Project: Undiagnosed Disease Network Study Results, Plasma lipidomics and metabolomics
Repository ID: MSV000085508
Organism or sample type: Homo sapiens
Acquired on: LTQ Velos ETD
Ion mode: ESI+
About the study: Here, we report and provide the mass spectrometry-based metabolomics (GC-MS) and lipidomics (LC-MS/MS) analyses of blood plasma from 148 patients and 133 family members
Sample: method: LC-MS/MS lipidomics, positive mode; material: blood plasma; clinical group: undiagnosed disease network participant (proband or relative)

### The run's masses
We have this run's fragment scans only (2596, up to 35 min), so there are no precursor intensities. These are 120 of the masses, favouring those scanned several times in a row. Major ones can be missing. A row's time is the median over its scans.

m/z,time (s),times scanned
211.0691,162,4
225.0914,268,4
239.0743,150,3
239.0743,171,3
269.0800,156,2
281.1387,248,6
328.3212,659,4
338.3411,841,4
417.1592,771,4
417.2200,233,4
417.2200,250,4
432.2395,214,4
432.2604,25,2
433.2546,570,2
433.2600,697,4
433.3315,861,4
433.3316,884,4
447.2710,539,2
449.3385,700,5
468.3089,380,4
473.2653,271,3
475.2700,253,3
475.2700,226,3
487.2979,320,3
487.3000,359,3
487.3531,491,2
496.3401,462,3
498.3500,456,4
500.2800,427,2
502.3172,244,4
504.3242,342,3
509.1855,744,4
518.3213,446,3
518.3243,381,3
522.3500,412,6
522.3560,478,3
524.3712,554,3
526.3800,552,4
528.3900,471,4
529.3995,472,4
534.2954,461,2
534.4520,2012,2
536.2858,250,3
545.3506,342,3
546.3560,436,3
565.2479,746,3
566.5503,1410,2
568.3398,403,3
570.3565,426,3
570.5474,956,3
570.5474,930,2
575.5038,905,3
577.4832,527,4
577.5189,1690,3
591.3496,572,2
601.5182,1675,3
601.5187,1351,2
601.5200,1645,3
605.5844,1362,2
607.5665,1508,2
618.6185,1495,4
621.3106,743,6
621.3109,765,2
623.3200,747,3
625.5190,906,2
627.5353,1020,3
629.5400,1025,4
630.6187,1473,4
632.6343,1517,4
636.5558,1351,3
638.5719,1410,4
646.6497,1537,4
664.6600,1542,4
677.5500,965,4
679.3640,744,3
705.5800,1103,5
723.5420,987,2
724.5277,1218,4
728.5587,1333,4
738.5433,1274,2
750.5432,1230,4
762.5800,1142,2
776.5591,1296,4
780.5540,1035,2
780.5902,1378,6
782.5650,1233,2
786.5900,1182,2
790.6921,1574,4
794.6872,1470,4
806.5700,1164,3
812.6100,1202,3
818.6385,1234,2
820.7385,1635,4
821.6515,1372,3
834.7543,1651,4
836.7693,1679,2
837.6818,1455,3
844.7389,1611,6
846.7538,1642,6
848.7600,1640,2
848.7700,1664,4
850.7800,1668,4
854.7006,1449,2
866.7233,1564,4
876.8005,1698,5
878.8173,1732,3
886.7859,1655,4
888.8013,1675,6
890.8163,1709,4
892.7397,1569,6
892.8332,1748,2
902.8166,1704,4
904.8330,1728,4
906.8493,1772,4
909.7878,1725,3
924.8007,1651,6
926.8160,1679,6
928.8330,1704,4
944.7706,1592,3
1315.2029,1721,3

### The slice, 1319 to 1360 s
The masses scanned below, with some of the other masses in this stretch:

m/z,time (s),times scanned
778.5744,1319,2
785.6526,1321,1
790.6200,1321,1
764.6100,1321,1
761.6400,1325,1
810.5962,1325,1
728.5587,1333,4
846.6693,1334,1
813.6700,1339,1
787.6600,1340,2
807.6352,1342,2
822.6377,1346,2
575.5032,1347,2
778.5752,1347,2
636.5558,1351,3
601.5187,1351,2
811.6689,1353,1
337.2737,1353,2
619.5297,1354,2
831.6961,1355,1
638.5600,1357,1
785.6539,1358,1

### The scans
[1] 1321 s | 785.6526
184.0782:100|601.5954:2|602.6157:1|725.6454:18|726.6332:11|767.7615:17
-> The ion is C45H90N2O6P+. A better scan would help confirm this. Much of the strong signal is not assigned to this ion.

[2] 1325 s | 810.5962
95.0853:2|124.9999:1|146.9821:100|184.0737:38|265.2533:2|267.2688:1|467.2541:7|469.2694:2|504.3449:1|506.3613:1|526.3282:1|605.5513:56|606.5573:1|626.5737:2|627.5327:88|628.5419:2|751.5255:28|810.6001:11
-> Tentative composition C44H86NNaO8P+. A better scan would help confirm this.
Peak formulas, by exact mass: 146.9821 C2H5NaO4P+ | 467.2541 C23H41NaO6P+ | 751.5255 C41H77NaO8P+ (loss of C3H9N) | 810.6001 precursor

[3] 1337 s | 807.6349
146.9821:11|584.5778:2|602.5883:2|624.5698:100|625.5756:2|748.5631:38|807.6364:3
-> A weak lead: SM 40:2;O2, C45H89N2O6P, [M+Na]+.
Peak formulas, by exact mass: 146.9821 C2H5NaO4P+ | 748.5631 C42H80NNaO6P+ (loss of C3H9N) | 807.6364 precursor

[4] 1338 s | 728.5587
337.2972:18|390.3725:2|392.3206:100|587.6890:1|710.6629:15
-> A weak lead: PE 36:1, C41H80NO8P, [M+H-H2O]+.

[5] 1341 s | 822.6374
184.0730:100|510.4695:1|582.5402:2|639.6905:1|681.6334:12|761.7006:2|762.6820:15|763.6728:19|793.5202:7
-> Lipid: PC O-40:5 (C48H88NO7P, [M+H]+).
Peak formulas, by exact mass: 184.0730 C5H15NO4P+ | 681.6334 C43H86O3P+

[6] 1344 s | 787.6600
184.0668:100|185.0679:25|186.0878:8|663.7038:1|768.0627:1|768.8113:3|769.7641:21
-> Tentative composition C45H90N2O6P+. The selected precursor is its M+2 isotope peak.

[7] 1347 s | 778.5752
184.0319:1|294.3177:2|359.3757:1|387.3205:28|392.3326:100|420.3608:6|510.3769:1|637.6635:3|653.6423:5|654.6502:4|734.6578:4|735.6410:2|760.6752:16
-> A weak lead: PE 40:4, C45H82NO8P, [M+H-H2O]+.
Peak formulas, by exact mass: 392.3326 C28H42N+

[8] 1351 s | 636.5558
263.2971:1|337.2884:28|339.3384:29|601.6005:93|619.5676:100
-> Likely inorganic or metal-containing ion.

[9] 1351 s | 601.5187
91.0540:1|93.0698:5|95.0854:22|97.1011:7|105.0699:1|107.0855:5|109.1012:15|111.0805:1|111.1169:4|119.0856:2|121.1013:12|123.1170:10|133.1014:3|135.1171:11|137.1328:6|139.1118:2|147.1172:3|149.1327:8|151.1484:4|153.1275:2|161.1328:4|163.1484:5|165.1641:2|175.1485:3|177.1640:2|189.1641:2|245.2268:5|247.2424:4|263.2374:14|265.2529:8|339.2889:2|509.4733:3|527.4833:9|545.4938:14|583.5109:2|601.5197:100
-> Tentative composition C39H69O4+.
Peak formulas, by exact mass: 91.0540 C7H7+ | 93.0698 C7H9+ | 95.0854 C7H11+ | 97.1011 C7H13+ | 105.0699 C8H9+ | 107.0855 C8H11+ | 109.1012 C8H13+ | 111.0805 C7H11O+ | 111.1169 C8H15+ | 119.0856 C9H11+ | 121.1013 C9H13+ | 123.1170 C9H15+ | 133.1014 C10H13+ | 135.1171 C10H15+ | 137.1328 C10H17+ | 139.1118 C9H15O+ | 147.1172 C11H15+ | 149.1327 C11H17+ | 151.1484 C11H19+ | 153.1275 C10H17O+ | 161.1328 C12H17+ | 163.1484 C12H19+ | 165.1641 C12H21+ | 175.1485 C13H19+ | 177.1640 C13H21+ | 189.1641 C14H21+ | 245.2268 C18H29+ | 247.2424 C18H31+ | 263.2374 C18H31O+ | 265.2529 C18H33O+ | 339.2889 C21H39O3+ | 509.4733 C36H61O+ (loss of C3H8O3) | 527.4833 C36H63O2+ (loss of C3H6O2) | 545.4938 C36H65O3+ (loss of C3H4O) | 583.5109 C39H67O3+ (loss of H2O) | 601.5197 precursor

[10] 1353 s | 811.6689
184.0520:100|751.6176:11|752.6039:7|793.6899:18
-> A weak lead: SM 42:3;O2, C47H91N2O6P, [M+H]+.

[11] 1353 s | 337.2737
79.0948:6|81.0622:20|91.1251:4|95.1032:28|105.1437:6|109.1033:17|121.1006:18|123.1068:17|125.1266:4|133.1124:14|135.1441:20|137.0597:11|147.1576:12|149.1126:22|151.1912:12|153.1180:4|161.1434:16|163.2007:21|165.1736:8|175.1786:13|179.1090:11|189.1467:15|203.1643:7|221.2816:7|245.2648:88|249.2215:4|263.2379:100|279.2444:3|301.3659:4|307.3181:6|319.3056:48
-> Tentative composition C21H37O3+.

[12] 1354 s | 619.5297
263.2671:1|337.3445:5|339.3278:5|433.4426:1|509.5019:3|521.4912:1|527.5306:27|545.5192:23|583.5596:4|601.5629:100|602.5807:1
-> Likely inorganic or metal-containing ion.

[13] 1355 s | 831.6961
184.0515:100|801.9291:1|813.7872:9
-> Likely formula C47H95N2O7P ([M+H]+, ion C47H96N2O7P+). A better scan would help confirm this.

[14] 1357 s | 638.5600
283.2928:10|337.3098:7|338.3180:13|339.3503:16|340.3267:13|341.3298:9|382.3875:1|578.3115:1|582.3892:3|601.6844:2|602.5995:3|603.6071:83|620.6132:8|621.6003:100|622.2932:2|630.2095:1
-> Likely inorganic or metal-containing ion.

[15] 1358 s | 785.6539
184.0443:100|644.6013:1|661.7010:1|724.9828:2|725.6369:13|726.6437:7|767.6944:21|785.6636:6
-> Probably SM 40:2;O2, C45H89N2O6P, as [M+H]+. A better scan would help confirm this.

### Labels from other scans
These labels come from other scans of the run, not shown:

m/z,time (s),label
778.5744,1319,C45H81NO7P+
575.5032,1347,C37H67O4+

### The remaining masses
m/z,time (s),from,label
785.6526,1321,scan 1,probably C45H90N2O6P+ (the spectrum may be mixed)
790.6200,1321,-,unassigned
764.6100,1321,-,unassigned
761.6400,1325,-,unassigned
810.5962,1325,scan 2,tentatively C44H86NNaO8P+
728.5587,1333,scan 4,"tentatively PE 36:1, C41H80NO8P [M+H-H2O]+"
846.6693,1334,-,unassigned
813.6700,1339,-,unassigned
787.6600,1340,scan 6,perhaps an isotope peak of C45H90N2O6P+
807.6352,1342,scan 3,"tentatively SM 40:2;O2, C45H89N2O6P [M+Na]+"
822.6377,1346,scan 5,"PC O-40:5, C48H88NO7P [M+H]+"
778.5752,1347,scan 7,"tentatively PE 40:4, C45H82NO8P [M+H-H2O]+"
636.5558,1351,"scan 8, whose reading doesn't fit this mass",unassigned
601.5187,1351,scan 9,tentatively C39H69O4+
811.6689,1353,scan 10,"tentatively SM 42:3;O2, C47H91N2O6P [M+H]+"
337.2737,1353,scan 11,tentatively C21H37O3+
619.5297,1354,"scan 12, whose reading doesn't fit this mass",unassigned
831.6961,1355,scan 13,probably C47H95N2O7P [M+H]+
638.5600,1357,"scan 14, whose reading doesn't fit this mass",unassigned
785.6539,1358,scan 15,"likely SM 40:2;O2, C45H89N2O6P [M+H]+"